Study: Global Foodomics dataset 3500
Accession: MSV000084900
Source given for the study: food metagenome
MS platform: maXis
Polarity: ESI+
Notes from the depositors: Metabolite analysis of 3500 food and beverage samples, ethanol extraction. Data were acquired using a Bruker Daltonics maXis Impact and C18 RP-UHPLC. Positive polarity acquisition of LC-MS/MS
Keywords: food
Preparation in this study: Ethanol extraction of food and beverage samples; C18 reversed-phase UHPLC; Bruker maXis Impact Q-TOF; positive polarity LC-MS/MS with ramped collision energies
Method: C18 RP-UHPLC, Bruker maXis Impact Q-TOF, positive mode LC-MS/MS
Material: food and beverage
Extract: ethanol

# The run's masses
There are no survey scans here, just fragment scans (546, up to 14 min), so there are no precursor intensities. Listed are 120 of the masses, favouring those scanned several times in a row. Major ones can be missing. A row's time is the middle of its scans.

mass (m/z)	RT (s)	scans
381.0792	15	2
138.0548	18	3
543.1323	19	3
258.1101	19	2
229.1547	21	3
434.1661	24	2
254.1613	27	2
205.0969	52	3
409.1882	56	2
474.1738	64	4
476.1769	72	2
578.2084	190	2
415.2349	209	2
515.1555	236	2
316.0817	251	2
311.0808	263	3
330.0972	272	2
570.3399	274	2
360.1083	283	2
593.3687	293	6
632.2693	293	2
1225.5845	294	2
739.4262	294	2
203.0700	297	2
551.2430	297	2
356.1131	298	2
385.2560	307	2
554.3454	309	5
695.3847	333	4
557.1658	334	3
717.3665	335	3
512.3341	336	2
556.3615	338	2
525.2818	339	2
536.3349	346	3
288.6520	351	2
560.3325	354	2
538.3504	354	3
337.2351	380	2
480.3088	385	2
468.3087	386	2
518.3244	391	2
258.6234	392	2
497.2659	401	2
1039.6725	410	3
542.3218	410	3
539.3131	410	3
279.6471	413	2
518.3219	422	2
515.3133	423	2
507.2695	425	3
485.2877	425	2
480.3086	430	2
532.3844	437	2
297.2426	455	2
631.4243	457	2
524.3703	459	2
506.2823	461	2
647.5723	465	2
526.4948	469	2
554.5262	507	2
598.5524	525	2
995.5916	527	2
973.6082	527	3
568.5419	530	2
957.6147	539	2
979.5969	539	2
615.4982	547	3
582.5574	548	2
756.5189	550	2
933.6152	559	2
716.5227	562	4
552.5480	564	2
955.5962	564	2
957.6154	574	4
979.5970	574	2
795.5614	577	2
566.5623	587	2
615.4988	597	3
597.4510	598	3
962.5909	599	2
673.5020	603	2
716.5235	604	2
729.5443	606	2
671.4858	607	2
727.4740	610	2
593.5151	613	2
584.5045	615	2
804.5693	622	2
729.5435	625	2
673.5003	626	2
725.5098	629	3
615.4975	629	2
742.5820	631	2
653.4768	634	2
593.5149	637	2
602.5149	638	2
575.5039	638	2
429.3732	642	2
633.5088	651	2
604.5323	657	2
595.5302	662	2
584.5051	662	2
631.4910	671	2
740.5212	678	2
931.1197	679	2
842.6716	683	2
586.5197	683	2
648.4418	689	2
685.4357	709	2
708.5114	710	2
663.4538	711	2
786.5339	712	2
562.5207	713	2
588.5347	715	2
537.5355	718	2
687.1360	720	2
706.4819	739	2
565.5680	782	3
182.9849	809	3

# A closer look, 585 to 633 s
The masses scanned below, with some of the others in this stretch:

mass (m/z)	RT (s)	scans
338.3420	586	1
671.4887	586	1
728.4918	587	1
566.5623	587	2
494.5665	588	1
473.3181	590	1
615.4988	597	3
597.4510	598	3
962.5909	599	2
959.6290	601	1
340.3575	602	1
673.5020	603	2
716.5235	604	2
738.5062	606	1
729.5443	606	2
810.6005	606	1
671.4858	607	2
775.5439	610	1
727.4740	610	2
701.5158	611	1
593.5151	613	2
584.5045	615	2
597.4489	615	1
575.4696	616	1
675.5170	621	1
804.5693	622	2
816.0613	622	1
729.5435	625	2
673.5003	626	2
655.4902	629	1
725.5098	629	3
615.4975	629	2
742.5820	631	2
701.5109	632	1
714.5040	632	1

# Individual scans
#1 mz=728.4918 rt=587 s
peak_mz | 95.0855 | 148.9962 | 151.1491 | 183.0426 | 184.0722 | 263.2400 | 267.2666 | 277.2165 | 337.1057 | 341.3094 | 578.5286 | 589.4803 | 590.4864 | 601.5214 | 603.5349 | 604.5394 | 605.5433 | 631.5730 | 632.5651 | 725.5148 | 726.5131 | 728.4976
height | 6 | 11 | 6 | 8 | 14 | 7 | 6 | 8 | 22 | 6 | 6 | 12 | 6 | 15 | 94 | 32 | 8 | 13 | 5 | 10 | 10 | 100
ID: By mass alone: 95.0855 C7H11+. Formula: undetermined. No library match.

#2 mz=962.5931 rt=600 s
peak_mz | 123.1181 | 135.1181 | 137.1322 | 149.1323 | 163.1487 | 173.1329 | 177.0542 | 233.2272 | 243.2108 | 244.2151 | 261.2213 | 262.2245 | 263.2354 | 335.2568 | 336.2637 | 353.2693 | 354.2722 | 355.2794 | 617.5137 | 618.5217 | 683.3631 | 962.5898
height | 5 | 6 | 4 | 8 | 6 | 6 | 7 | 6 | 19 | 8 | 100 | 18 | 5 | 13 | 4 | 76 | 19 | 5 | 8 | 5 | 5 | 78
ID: By mass alone: 173.1329 C13H17+, 149.1323 C11H17+. Formula: undetermined. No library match.

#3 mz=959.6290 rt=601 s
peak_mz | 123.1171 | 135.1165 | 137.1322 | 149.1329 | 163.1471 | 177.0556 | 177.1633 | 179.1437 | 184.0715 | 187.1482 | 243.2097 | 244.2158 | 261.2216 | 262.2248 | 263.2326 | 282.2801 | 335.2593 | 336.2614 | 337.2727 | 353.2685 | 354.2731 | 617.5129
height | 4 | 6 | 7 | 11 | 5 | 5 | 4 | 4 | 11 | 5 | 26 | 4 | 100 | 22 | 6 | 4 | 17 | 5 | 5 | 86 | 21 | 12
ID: By mass alone: 149.1329 C11H17+, 137.1322 C10H17+, 135.1165 C10H15+. Formula: undetermined. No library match.

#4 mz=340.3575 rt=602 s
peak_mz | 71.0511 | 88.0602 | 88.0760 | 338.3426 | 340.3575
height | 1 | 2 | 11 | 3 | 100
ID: Ion C22H46NO+, likely [M+H]+ of C22H45NO; structure open.
Chance of each structure for C22H45NO [M+H]+:
  4-octadecylmorpholine, CCCCCCCCCCCCCCCCCCN1CCOCC1 11%
  N-octadecylbutanamide, CCCCCCCCCCCCCCCCCCNC(=O)CCC 4%
  Docosanamide, CCCCCCCCCCCCCCCCCCCCCC(N)=O 4%
  not listed 81%
Fragment ions:
  m/z 340.3575 C22H46NO+ (precursor)
  m/z 88.0760 C4H10NO+

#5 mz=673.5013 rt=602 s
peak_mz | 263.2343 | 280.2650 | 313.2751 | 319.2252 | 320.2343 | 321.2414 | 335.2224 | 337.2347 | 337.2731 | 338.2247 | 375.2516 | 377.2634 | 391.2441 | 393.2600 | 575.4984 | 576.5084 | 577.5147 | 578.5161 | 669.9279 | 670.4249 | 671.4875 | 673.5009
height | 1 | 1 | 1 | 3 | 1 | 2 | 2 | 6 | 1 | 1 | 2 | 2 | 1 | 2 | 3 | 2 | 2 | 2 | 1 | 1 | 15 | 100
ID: Best ion formula, uncertain: C39H70NaO7+. A better scan would help confirm this.

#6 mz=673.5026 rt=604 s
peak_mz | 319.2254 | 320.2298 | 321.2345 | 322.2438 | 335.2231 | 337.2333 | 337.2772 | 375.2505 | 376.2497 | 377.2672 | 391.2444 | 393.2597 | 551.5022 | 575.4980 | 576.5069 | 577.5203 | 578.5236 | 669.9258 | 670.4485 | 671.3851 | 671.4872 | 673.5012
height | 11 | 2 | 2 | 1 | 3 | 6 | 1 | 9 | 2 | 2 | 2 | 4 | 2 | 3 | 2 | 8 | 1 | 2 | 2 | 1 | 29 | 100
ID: Best ion formula, uncertain: C39H70NaO7+. A better scan would help confirm this.

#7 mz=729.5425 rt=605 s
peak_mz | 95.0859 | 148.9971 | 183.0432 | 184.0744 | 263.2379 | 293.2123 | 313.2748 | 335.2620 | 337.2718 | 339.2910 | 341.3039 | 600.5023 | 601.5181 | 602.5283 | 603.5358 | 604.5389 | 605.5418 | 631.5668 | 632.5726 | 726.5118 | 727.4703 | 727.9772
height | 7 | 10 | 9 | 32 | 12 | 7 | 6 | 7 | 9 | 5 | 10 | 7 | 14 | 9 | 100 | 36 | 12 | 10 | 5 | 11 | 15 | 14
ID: Precursor loses H3PO4 to 631.5668. By mass alone: 95.0859 C7H11+. Formula: undetermined. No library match.

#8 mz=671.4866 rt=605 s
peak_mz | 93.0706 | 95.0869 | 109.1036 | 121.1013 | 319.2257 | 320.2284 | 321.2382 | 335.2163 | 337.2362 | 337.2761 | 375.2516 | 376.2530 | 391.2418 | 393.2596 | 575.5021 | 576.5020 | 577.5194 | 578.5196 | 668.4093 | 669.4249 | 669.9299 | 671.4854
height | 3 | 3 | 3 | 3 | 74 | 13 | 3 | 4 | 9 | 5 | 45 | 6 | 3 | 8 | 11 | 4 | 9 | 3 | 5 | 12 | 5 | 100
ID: Best ion formula, uncertain: C39H68NaO7+.
Fragment ions:
  m/z 671.4854 C39H68NaO7+ (precursor)
  m/z 337.2362 C20H33O4+
  m/z 319.2257 C20H31O3+
  m/z 121.1013 C9H13+

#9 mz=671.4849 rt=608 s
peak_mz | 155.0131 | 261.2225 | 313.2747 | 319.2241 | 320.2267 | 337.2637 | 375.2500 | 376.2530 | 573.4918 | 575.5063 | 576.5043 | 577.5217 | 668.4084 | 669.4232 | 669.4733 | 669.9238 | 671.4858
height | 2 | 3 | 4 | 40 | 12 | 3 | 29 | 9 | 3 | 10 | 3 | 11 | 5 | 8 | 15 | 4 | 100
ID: Best ion formula, uncertain: C39H68NaO7+. The call may need more than this one scan.

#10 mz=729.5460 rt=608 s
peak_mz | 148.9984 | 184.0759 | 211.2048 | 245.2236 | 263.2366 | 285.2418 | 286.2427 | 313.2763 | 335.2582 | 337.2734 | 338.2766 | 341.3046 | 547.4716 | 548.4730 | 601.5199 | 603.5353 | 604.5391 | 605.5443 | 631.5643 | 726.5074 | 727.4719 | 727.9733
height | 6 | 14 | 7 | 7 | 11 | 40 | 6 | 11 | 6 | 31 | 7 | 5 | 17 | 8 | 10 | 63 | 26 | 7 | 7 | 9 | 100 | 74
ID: Best ion formula, uncertain: C41H78O8P+. A better scan would help confirm this.

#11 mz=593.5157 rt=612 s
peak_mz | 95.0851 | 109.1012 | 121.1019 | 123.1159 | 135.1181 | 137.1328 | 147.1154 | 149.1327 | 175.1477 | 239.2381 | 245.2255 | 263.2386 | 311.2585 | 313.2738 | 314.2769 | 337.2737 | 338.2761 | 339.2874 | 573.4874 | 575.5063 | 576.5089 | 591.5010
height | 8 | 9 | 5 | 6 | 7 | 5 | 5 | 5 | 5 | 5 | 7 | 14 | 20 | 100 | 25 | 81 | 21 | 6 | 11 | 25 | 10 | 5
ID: Best ion formula, uncertain: C37H69O5+.
Fragment ions:
  m/z 337.2737 C21H37O3+
  m/z 313.2738 C19H37O3+
  m/z 311.2585 C19H35O3+
  m/z 245.2255 C18H29+
  m/z 175.1477 C13H19+
  m/z 149.1327 C11H17+
  m/z 137.1328 C10H17+
  m/z 123.1159 C9H15+
  m/z 121.1019 C9H13+
  m/z 109.1012 C8H13+
  m/z 95.0851 C7H11+

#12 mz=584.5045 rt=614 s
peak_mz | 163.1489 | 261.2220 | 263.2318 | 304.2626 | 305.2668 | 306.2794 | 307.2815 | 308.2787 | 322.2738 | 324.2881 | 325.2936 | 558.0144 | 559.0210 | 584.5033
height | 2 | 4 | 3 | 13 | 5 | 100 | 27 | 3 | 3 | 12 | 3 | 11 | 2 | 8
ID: Ion C38H66NO3+, likely [M+H]+ of C38H65NO3; structure open. Likely class: Fatty Acyls.
Chance of each structure for C38H65NO3 [M+H]+:
  CCC=CCC=CCC=CCCCCCCCC(=O)NCCOC(=O)CCCCCCCC=CCC=CCCCCC (in silico) 11%
  not listed 89%
Fragment ions:
  m/z 584.5033 C38H66NO3+ (precursor)
  m/z 306.2794 C20H36NO+
  m/z 304.2626 C20H34NO+

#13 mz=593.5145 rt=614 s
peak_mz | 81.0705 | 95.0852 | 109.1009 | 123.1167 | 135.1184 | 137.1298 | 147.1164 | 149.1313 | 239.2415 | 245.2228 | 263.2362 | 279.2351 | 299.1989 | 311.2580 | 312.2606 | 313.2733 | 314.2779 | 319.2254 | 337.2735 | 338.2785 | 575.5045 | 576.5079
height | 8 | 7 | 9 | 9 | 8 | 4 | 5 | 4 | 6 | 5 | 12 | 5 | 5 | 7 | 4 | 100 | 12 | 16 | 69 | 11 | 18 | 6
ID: Best ion formula, uncertain: C37H69O5+.
Fragment ions:
  m/z 575.5045 C37H67O4+ (loss of H2O)
  m/z 337.2735 C21H37O3+
  m/z 313.2733 C19H37O3+
  m/z 311.2580 C19H35O3+
  m/z 263.2362 C18H31O+
  m/z 147.1164 C11H15+
  m/z 123.1167 C9H15+
  m/z 109.1009 C8H13+
  m/z 95.0852 C7H11+
  m/z 81.0705 C6H9+

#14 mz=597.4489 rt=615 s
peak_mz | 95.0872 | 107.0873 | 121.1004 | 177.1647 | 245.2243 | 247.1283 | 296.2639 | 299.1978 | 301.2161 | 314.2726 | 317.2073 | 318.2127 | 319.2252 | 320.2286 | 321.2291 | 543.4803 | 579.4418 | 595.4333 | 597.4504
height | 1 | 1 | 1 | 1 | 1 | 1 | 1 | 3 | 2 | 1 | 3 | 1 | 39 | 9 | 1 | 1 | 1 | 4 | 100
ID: Best ion formula, uncertain: C36H62NaO5+.
Fragment ions:
  m/z 597.4504 C36H62NaO5+ (precursor)
  m/z 319.2252 C18H32NaO3+
  m/z 301.2161 C20H29O2+
  m/z 299.1978 C18H28NaO2+

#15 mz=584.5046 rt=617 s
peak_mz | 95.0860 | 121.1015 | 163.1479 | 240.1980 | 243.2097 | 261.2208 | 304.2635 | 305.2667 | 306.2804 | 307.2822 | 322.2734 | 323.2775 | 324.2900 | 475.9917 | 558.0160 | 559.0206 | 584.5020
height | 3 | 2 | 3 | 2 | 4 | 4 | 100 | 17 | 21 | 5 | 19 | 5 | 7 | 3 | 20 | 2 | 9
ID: Ion C38H66NO3+, likely [M+H]+ of C38H65NO3; structure open. A better scan would help confirm this.
Fragment ions:
  m/z 584.5020 C38H66NO3+ (precursor)
  m/z 324.2900 C20H38NO2+
  m/z 322.2734 C20H36NO2+
  m/z 304.2635 C20H34NO+
  m/z 261.2208 C18H29O+

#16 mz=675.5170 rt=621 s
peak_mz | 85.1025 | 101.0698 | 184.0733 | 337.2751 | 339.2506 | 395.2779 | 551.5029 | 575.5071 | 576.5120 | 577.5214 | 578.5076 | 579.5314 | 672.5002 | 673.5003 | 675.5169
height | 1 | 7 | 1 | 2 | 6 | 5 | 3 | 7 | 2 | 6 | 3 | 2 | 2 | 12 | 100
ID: Best ion formula, uncertain: C39H72NaO7+.

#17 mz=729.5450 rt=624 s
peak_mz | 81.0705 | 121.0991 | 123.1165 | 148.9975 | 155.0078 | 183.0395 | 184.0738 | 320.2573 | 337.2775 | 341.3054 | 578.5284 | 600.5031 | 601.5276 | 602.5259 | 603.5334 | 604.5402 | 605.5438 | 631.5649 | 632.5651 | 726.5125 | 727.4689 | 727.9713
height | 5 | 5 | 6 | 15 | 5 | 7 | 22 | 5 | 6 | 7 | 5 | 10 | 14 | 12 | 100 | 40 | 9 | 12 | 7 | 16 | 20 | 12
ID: Ion C41H78O8P+, likely [M+H]+ of C41H77O8P; structure open. Likely class: Glycerophospholipids.
Fragment ions:
  m/z 631.5649 C41H75O4+ (loss of H3PO4)
  m/z 604.5402 C39H72O4+•
  m/z 603.5334 C39H71O4+
  m/z 602.5259 C39H70O4+•
  m/z 341.3054 C21H41O3+
  m/z 123.1165 C9H15+
  m/z 81.0705 C6H9+

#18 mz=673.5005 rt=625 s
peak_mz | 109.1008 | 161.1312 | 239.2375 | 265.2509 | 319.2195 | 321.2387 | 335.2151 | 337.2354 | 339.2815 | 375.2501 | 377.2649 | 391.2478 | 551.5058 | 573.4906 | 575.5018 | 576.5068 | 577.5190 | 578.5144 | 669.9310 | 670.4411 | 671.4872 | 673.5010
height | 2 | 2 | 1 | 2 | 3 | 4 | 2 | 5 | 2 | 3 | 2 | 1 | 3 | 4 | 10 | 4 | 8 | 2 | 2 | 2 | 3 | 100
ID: Best ion formula, uncertain: C39H70NaO7+.
Fragment ions:
  m/z 673.5010 C39H70NaO7+ (precursor)
  m/z 577.5190 C37H69O4+ (loss of C2HNaO3)
  m/z 391.2478 C23H35O5+
  m/z 377.2649 C21H38NaO4+
  m/z 375.2501 C21H36NaO4+
  m/z 337.2354 C18H34NaO4+
  m/z 265.2509 C16H34NaO+
  m/z 239.2375 C16H31O+
  m/z 109.1008 C8H13+

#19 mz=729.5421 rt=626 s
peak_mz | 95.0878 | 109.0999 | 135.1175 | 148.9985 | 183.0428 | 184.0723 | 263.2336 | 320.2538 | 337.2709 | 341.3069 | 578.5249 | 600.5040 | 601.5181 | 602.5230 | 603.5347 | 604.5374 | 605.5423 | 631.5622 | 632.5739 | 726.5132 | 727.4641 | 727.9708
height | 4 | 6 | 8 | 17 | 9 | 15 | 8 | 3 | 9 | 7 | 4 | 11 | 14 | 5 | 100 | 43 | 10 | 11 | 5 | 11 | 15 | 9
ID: Ion C41H78O8P+, likely [M+H]+ of C41H77O8P; structure open. Likely class: Glycerophospholipids.
Fragment ions:
  m/z 603.5347 C39H71O4+
  m/z 601.5181 C39H69O4+
  m/z 135.1175 C10H15+

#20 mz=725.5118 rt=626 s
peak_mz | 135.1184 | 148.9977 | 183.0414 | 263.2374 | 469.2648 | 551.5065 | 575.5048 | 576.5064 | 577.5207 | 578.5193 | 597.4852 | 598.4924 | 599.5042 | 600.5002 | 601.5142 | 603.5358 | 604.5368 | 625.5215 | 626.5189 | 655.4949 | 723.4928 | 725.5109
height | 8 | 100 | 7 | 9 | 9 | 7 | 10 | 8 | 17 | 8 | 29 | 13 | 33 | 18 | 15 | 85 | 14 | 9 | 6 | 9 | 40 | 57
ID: Ion formula C41H74O8P+; adduct and structure open. A better scan would help confirm this.

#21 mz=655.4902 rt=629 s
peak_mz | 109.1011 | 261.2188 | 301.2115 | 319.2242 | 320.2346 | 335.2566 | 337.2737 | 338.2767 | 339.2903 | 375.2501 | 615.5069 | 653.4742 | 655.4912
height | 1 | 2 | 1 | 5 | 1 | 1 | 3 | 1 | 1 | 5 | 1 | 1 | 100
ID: Ion C39H68NaO6+, likely [M+Na]+ of C39H68O6; structure open. Likely class: Glycerolipids.
Fragment ions:
  m/z 655.4912 C39H68NaO6+ (precursor)
  m/z 375.2501 C21H36NaO4+
  m/z 339.2903 C21H39O3+
  m/z 337.2737 C21H37O3+
  m/z 335.2566 C19H36NaO3+
  m/z 320.2346 C20H32O3+•
  m/z 319.2242 C18H32NaO3+
  m/z 261.2188 C16H30NaO+
  m/z 109.1011 C8H13+

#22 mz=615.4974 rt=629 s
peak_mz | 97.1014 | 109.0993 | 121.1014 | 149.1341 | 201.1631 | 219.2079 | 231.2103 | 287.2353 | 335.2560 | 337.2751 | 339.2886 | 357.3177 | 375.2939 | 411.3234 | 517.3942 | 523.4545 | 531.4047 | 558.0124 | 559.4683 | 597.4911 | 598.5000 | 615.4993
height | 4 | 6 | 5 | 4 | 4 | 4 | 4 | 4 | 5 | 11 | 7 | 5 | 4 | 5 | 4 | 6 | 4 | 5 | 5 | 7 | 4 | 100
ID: Best ion formula, uncertain: C39H67O5+.

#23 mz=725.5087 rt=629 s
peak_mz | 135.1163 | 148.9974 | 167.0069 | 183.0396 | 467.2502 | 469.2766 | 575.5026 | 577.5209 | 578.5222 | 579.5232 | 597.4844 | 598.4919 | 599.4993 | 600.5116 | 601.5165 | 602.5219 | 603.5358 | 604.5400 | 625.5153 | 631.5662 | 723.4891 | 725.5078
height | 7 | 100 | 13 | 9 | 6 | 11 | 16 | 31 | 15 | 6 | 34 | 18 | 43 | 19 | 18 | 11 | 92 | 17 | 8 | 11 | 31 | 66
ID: Ion C39H75NaO8P+, likely [M+Na]+ of C39H75O8P; structure open.

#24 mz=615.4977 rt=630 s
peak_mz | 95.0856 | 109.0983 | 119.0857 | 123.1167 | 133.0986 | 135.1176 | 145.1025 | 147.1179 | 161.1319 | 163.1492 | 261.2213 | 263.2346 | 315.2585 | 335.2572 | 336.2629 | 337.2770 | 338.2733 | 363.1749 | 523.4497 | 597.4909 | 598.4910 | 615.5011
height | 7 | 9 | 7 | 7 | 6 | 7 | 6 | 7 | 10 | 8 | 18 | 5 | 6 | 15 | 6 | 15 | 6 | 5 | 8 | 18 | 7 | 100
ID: Best ion formula, uncertain: C39H67O5+. A better scan would help confirm this.

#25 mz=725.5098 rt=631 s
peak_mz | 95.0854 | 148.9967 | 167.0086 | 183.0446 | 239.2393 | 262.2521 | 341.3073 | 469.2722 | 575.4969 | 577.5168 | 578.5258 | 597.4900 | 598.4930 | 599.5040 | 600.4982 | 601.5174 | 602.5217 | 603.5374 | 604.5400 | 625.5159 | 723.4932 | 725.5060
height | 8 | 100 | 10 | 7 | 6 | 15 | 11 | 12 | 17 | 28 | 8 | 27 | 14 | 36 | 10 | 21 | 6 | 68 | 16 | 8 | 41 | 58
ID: Ion C39H75NaO8P+, likely [M+Na]+ of C39H75O8P; structure open.

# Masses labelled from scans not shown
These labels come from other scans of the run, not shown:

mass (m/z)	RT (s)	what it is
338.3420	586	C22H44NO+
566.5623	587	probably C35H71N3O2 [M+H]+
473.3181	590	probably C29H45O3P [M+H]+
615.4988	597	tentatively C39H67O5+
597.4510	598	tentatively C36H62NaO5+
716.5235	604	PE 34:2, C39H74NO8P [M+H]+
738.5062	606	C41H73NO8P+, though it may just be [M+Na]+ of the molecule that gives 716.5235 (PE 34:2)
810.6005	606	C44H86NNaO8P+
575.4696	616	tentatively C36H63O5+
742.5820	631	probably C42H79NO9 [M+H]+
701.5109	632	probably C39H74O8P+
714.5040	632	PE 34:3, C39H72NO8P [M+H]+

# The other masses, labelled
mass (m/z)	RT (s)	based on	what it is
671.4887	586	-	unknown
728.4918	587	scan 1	unknown
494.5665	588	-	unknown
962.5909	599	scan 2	unknown
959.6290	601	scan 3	unknown
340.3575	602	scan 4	probably C22H45NO [M+H]+
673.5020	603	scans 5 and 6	tentatively C39H70NaO7+
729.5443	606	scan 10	tentatively C41H78O8P+
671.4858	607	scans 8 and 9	tentatively C39H68NaO7+
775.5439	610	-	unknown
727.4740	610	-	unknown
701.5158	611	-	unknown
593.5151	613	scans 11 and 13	tentatively C37H69O5+
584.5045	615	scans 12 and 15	probably C38H65NO3 [M+H]+
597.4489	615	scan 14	tentatively C36H62NaO5+
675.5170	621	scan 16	tentatively C39H72NaO7+
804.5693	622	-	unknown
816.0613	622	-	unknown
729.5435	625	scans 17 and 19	probably C41H77O8P [M+H]+
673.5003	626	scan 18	tentatively C39H70NaO7+
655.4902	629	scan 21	probably C39H68O6 [M+Na]+
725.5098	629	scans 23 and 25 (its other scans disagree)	probably C39H75O8P [M+Na]+
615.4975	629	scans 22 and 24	tentatively C39H67O5+